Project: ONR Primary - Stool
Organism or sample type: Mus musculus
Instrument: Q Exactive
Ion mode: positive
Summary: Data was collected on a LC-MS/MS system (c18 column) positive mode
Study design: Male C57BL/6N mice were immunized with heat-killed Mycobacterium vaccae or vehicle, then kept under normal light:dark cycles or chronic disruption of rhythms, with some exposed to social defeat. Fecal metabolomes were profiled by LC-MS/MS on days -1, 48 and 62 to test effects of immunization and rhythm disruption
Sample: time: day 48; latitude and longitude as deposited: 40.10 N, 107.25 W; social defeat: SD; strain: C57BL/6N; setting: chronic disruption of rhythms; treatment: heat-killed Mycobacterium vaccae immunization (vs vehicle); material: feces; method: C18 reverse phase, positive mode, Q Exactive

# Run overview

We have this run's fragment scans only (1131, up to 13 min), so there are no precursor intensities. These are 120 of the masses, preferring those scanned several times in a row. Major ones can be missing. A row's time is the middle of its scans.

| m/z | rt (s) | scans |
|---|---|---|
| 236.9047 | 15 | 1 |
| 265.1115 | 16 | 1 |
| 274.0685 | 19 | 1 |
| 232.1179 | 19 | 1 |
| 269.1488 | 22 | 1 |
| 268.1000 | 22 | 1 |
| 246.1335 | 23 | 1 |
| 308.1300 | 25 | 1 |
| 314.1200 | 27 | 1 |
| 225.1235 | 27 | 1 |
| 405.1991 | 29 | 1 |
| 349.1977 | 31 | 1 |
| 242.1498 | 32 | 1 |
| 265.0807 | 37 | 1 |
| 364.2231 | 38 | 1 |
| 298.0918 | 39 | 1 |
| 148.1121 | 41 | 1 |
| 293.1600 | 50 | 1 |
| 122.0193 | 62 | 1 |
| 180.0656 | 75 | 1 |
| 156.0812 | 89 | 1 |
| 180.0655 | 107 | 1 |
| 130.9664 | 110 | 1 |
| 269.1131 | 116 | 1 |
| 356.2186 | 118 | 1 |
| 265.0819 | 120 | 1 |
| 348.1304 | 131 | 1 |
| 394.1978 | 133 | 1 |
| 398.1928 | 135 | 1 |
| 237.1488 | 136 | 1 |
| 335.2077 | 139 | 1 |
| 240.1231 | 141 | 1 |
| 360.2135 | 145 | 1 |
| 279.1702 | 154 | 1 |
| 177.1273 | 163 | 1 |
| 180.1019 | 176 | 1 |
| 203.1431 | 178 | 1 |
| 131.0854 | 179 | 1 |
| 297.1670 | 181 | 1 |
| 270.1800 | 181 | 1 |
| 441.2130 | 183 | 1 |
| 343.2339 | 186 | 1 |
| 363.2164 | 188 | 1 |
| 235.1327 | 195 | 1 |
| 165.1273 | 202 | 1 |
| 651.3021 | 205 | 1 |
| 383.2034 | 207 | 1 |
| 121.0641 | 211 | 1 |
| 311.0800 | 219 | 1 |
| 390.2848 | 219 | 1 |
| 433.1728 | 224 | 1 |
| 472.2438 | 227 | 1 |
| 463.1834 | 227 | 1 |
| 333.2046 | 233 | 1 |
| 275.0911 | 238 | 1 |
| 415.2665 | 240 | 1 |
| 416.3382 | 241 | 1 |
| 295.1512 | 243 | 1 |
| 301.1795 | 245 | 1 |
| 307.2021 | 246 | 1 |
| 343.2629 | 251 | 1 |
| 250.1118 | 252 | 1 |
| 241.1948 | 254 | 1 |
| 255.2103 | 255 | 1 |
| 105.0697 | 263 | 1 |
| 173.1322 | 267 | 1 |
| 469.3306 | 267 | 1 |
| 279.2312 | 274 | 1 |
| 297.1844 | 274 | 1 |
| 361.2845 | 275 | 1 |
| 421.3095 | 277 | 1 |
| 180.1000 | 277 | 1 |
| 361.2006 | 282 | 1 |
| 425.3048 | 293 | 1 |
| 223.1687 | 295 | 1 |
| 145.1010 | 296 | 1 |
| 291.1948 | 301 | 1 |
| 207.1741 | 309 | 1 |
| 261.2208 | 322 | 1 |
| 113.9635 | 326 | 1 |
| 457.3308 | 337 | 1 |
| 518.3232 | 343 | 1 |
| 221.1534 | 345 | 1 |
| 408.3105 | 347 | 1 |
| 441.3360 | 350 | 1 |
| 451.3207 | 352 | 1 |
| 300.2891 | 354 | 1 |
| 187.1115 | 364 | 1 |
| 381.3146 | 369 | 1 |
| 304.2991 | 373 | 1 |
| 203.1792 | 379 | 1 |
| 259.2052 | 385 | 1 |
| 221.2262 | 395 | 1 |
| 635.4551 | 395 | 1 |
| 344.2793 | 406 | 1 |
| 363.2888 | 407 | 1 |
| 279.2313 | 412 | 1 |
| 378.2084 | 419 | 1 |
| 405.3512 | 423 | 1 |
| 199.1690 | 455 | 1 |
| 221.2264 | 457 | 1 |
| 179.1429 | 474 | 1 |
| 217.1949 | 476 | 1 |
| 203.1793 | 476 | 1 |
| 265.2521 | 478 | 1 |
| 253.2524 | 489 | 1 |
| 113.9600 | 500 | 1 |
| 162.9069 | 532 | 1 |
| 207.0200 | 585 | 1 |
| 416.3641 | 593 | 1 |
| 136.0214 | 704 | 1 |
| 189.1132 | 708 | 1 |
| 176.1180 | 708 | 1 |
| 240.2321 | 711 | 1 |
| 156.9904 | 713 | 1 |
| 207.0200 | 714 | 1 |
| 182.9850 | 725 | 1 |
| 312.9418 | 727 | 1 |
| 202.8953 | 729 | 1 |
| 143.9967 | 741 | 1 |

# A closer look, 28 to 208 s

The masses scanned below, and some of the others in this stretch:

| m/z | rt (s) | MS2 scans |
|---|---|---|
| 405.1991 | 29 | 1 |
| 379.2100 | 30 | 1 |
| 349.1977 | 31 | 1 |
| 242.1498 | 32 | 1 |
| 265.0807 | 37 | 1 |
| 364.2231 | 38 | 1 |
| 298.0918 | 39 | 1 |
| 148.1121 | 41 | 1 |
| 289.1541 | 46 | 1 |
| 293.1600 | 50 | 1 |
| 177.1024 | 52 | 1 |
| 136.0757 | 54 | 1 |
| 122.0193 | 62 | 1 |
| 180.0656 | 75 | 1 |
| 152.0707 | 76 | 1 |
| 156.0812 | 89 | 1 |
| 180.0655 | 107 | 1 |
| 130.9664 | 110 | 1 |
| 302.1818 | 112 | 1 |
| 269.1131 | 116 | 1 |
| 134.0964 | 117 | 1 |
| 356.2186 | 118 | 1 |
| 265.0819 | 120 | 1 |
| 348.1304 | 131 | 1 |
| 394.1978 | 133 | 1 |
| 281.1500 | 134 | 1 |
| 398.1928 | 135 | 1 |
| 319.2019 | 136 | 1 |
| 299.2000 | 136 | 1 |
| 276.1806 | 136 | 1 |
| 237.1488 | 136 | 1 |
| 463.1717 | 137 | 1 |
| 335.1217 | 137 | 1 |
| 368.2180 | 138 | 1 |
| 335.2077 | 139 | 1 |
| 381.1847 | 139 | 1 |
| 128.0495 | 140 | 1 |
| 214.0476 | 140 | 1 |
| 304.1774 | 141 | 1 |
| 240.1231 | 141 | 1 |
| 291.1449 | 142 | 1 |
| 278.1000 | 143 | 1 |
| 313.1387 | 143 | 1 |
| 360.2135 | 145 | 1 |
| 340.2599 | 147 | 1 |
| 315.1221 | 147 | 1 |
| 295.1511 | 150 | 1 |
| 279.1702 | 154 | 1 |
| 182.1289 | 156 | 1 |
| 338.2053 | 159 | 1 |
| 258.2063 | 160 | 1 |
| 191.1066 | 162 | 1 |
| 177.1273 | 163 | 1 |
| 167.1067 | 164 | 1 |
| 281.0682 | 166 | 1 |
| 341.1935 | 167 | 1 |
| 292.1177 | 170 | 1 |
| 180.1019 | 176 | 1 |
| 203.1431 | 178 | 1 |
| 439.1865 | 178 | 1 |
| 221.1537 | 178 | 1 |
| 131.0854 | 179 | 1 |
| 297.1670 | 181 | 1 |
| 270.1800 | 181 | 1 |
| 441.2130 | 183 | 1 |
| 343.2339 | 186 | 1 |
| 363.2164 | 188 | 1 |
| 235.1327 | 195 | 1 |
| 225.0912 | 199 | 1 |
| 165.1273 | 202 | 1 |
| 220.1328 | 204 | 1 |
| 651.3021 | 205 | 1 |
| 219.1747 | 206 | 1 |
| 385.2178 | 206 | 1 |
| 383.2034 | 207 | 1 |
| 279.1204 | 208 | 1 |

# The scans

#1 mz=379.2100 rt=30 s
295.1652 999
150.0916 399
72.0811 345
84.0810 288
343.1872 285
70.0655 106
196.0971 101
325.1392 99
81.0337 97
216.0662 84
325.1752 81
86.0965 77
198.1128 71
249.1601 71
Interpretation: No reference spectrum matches. No formula scored well. Small ions: 150.0916 C9H12NO+, 86.0965 C5H12N+, 84.0810 C5H10N+, 81.0337 C5H5O+, 72.0811 C4H10N+, 70.0655 C4H8N+.

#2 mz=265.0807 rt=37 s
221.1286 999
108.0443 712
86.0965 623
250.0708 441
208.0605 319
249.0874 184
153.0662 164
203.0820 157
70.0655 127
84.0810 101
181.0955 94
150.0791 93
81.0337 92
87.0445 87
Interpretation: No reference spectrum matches. No formula scored well. Small ions: 153.0662 C7H9N2O2+, 108.0443 C6H6NO+, 87.0445 C4H7O2+, 86.0965 C5H12N+, 84.0810 C5H10N+, 81.0337 C5H5O+, 70.0655 C4H8N+.

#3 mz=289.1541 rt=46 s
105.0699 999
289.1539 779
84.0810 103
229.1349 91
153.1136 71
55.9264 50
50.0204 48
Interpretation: Tentative composition C16H21N2O3+. A better scan would help confirm this.
Annotated peaks: 84.0810 C5H10N+; 105.0699 C8H9+; 289.1539 C16H21N2O3+ precursor

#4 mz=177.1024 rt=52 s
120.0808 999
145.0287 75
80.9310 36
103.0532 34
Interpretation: Likely formula C10H12N2O ([M+H]+, ion C10H13N2O+).
Annotated peaks: 120.0808 C8H10N+ (loss of C2H3NO)

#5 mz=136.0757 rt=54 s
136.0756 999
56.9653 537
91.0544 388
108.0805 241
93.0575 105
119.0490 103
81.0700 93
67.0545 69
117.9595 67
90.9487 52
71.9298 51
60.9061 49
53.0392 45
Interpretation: Ion formula C8H10NO+; adduct and structure open. May be an in-source fragment.
Annotated peaks: 53.0392 C4H5+ (loss of C4H5NO); 67.0545 C5H7+ (loss of C3H3NO); 81.0700 C6H9+ (loss of C2HNO); 91.0544 C7H7+ (loss of CH3NO); 108.0805 C7H10N+ (loss of CO); 119.0490 C8H7O+ (loss of NH3); 136.0756 C8H10NO+ precursor

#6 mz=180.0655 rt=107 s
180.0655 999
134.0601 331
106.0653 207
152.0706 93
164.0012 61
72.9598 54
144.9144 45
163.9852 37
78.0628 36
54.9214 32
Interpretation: Likely formula C9H9NO3 ([M+H]+, ion C9H10NO3+).
Annotated peaks: 106.0653 C7H8N+ (loss of C2H2O3); 134.0601 C8H8NO+ (loss of CH2O2); 152.0706 C8H10NO2+ (loss of CO); 180.0655 C9H10NO3+ precursor

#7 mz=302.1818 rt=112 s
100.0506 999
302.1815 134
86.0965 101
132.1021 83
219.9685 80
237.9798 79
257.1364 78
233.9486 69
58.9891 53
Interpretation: Tentative composition C12H24N5O4+.
Annotated peaks: 86.0965 C5H12N+; 100.0506 C3H6N3O+; 132.1021 C6H14NO2+; 302.1815 C12H24N5O4+ precursor

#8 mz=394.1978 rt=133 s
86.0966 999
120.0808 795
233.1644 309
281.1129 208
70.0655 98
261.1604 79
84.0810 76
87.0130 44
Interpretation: [M+H]+ of C19H27N3O6; a weak lead is Ile-Phe-Asp, CCC(C)C(N)C(=O)NC(Cc1ccccc1)C(=O)NC(CC(=O)O)C(=O)O or something close to it. Class: Carboxylic acids and derivatives.
Annotated peaks: 70.0655 C4H8N+; 84.0810 C5H10N+; 86.0966 C5H12N+; 120.0808 C8H10N+; 233.1644 C14H21N2O+; 261.1604 C15H21N2O2+; 281.1129 C13H17N2O5+

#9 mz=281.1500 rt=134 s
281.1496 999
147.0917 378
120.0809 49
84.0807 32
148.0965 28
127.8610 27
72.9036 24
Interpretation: Tentative composition C14H21N2O4+.
Annotated peaks: 84.0807 C5H10N+; 120.0809 C8H10N+; 147.0917 C9H11N2+; 281.1496 C14H21N2O4+ precursor
Candidates for C14H20N2O4 [M+H]+, with the chance of each: Cc1cc2ncn(CC(O)C(O)C(O)CO)c2cc1C (in silico), p=0.19; something else, p=0.81

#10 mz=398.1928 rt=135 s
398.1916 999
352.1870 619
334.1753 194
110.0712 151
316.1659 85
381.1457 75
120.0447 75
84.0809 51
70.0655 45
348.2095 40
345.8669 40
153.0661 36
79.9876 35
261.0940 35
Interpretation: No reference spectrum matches. Formula candidates: C19H32N3O2S2+, score 0.40; C18H28N3O7+, score 0.19; C19H24N7O3+, score 0.14. Precursor loses CH2O2 to 352.1870. Small ions: 153.0661 C7H9N2O2+, 110.0712 C5H8N3+, 84.0809 C5H10N+, 70.0655 C4H8N+.

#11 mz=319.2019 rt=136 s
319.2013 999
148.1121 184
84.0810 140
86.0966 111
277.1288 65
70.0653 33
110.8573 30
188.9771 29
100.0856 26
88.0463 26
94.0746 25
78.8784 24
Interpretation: Tentative composition C18H27N2O3+. A better scan would help confirm this.
Annotated peaks: 70.0653 C4H8N+; 84.0810 C5H10N+; 86.0966 C5H12N+; 148.1121 C10H14N+; 319.2013 C18H27N2O3+ precursor

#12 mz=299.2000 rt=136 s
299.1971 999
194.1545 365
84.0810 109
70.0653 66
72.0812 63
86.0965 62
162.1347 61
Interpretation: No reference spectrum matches. No formula scored well. Small ions: 86.0965 C5H12N+, 84.0810 C5H10N+, 72.0812 C4H10N+, 70.0653 C4H8N+.

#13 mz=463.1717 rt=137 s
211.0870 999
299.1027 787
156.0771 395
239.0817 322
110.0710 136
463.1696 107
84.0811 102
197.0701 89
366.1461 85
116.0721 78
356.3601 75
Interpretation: Reads as metal adduct ion.

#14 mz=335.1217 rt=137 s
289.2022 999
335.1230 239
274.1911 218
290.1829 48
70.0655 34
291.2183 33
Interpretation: Tentative composition C14H20N2NaO6+. Another ion of the same compound would help confirm this.

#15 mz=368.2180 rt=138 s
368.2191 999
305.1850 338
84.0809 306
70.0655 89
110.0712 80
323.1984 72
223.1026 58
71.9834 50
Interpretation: Tentative composition C18H30N3O5+. Another ion of the same compound would help confirm this.
Annotated peaks: 70.0655 C4H8N+; 84.0809 C5H10N+; 110.0712 C5H8N3+; 305.1850 C17H25N2O3+ (loss of CH5NO2); 368.2191 C18H30N3O5+ precursor

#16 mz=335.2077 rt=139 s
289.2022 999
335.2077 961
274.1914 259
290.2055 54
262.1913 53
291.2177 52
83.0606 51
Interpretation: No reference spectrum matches. Formula candidates: C17H27N4O3+, score 0.87. If right, neutral C17H26N4O3, [M+H]+. Assuming C17H27N4O3+: assigned product ions: 291.2177 C16H27N4O+, 289.2022 C16H25N4O+, 274.1914 C16H24N3O+, 262.1913 C15H24N3O+, 83.0606 C4H7N2+. Precursor loses CH2O2 to 289.2022.

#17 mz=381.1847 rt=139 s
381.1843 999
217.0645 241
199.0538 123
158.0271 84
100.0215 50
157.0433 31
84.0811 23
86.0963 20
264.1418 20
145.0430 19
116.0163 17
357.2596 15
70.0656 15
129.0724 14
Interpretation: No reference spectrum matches. Formula candidates: C19H29N2O4S+, score 0.19. Small ions: 86.0963 C5H12N+, 84.0811 C5H10N+, 70.0656 C4H8N+.

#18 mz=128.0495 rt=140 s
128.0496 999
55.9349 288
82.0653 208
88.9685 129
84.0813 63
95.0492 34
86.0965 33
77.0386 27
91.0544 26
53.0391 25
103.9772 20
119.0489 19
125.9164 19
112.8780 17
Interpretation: Ion formula C9H6N+; adduct and structure open. Another ion of the same compound would help confirm this.

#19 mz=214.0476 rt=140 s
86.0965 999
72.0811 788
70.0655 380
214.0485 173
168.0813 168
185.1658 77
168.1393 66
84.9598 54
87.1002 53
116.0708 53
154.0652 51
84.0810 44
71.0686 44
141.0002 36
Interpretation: Tentative composition C10H9NNaO3+. The call may need more than this one scan. Much of the strong signal is not assigned to this ion.

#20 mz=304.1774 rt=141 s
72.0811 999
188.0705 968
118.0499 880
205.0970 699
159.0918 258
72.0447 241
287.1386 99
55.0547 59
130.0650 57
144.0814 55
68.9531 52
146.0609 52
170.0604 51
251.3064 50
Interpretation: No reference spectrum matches. No formula scored well. Small ions: 159.0918 C10H11N2+, 144.0814 C10H10N+, 130.0650 C9H8N+, 118.0499 C4H8NO3+, 72.0811 C4H10N+, 72.0447 C3H6NO+, 55.0547 C4H7+.

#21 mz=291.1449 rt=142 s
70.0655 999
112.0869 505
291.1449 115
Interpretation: Tentative composition C14H19N4O3+. A better scan would help confirm this.
Annotated peaks: 70.0655 C4H8N+; 112.0869 C5H10N3+; 291.1449 C14H19N4O3+ precursor

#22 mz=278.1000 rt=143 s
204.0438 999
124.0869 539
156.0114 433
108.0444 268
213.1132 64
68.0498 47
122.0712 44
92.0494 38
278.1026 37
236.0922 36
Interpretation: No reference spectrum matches. No formula scored well. Small ions: 124.0869 C6H10N3+, 108.0444 C6H6NO+.

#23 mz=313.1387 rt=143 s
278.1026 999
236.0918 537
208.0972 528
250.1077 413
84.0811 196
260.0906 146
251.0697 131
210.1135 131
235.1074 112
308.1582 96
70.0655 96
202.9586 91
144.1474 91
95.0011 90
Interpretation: Tentative composition C14H21N2O6+.
Annotated peaks: 70.0655 C4H8N+; 84.0811 C5H10N+; 208.0972 C11H14NO3+; 210.1135 C11H16NO3+; 235.1074 C12H15N2O3+ (loss of C2H6O3); 236.0918 C12H14NO4+ (loss of C2H7NO2); 250.1077 C13H16NO4+ (loss of CH5NO2); 260.0906 C14H14NO4+ (loss of 2 H2O + NH3); 278.1026 C14H16NO5+ (loss of H2O + NH3)

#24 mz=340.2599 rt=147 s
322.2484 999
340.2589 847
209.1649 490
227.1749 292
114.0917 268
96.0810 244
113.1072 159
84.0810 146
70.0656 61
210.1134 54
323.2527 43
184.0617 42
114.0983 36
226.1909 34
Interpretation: Likely O=C1CCCCCNC(=O)CCCCCNC(=O)CCCCCN1 (C18H33N3O3, [M+H]+). Class: Lactams.
Annotated peaks: 70.0656 C4H8N+; 84.0810 C5H10N+; 96.0810 C6H10N+; 113.1072 C6H13N2+; 114.0917 C6H12NO+; 209.1649 C12H21N2O+; 210.1134 C11H16NO3+; 227.1749 C12H23N2O2+; 322.2484 C18H32N3O2+ (loss of H2O); 340.2589 C18H34N3O3+ precursor
Candidates for C18H33N3O3 [M+H]+, with the chance of each: O=C1CCCCCNC(=O)CCCCCNC(=O)CCCCCN1, p=0.74; something else, p=0.26

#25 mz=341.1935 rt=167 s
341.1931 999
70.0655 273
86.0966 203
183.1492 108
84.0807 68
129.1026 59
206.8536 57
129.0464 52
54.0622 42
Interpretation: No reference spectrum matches. No formula scored well. Small ions: 129.1026 C6H13N2O+, 86.0966 C5H12N+, 84.0807 C5H10N+, 70.0655 C4H8N+.

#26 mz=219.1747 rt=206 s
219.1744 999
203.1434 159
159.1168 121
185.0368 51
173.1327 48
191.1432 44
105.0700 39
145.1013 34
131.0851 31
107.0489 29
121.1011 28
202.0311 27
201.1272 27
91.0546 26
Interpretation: Tentative composition C15H23O+.
Annotated peaks: 91.0546 C7H7+; 105.0700 C8H9+; 107.0489 C7H7O+; 121.1011 C9H13+ (loss of C6H10O); 131.0851 C10H11+ (loss of C5H12O); 145.1013 C11H13+ (loss of C4H10O); 159.1168 C12H15+ (loss of C3H8O); 173.1327 C13H17+ (loss of C2H6O); 191.1432 C13H19O+ (loss of C2H4); 203.1434 C14H19O+ (loss of CH4); 219.1744 C15H23O+ precursor

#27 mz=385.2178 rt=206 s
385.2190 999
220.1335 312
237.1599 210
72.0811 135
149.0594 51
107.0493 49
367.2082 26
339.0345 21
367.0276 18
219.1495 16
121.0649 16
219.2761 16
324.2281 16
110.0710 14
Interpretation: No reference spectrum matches. Formula candidates: C15H33N2O9+, score 0.39. Small ions: 121.0649 C8H9O+, 107.0493 C7H7O+, 72.0811 C4H10N+.

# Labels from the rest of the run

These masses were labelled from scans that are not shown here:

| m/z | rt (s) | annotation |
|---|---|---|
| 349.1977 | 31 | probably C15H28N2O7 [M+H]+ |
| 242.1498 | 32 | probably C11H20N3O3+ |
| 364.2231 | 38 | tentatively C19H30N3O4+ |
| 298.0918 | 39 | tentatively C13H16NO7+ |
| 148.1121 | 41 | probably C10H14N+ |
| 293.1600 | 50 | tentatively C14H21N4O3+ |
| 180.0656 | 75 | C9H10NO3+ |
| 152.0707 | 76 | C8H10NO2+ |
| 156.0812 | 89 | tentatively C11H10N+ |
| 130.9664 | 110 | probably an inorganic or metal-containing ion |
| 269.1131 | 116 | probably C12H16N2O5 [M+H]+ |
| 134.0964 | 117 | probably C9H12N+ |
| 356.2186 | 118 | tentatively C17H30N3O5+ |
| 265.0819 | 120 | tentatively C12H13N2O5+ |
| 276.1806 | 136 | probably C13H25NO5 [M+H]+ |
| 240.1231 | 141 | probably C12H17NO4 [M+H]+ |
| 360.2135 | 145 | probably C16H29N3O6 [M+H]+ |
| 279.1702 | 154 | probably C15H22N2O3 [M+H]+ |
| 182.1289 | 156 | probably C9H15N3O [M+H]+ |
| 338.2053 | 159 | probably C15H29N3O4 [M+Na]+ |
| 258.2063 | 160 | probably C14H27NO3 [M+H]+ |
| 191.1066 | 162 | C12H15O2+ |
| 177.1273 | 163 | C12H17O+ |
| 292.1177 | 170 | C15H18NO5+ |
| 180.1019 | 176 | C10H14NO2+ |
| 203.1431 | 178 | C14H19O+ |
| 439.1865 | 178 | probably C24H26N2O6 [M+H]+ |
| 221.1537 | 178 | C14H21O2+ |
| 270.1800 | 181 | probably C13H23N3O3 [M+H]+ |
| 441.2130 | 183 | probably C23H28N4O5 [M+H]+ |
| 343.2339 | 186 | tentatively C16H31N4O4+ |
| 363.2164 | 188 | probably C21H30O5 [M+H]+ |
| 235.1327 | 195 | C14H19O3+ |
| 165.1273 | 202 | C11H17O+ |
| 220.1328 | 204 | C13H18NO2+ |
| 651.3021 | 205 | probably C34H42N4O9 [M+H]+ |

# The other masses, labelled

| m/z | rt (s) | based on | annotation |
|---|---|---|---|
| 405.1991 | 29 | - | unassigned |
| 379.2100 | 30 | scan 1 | unassigned |
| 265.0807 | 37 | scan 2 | unassigned |
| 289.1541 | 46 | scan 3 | tentatively C16H21N2O3+ |
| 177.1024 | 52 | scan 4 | probably C10H12N2O [M+H]+ |
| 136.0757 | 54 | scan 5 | C8H10NO+ |
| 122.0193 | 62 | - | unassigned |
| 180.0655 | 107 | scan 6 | probably C9H9NO3 [M+H]+ |
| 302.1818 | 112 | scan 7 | tentatively C12H24N5O4+ |
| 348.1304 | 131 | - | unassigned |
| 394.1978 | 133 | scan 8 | tentatively Ile-Phe-Asp or an isomer, C19H27N3O6 [M+H]+ |
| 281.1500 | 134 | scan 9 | tentatively C14H21N2O4+ |
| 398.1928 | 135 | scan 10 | unassigned |
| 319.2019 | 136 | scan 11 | tentatively C18H27N2O3+ |
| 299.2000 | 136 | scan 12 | unassigned |
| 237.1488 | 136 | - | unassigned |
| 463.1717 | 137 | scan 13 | probably a metal adduct ion |
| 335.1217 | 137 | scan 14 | tentatively C14H20N2NaO6+ |
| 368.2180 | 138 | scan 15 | tentatively C18H30N3O5+ |
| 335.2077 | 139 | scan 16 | unassigned |
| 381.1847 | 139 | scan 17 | unassigned |
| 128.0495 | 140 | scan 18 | probably C9H6N+ |
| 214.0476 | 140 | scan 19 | tentatively C10H9NNaO3+ (the spectrum may be mixed) |
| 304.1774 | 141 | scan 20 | unassigned |
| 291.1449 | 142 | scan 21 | tentatively C14H19N4O3+ |
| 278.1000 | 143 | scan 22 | unassigned |
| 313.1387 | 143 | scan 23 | tentatively C14H21N2O6+ |
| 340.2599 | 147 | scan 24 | likely O=C1CCCCCNC(=O)CCCCCNC(=O)CCCCCN1, C18H33N3O3 [M+H]+, usually a lab contaminant |
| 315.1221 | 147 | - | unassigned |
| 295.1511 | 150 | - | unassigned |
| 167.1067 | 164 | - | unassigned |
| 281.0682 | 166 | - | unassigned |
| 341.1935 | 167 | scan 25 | unassigned |
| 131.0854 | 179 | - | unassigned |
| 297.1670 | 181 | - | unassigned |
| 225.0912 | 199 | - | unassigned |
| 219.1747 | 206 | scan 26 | tentatively C15H23O+ |
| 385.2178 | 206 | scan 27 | unassigned |
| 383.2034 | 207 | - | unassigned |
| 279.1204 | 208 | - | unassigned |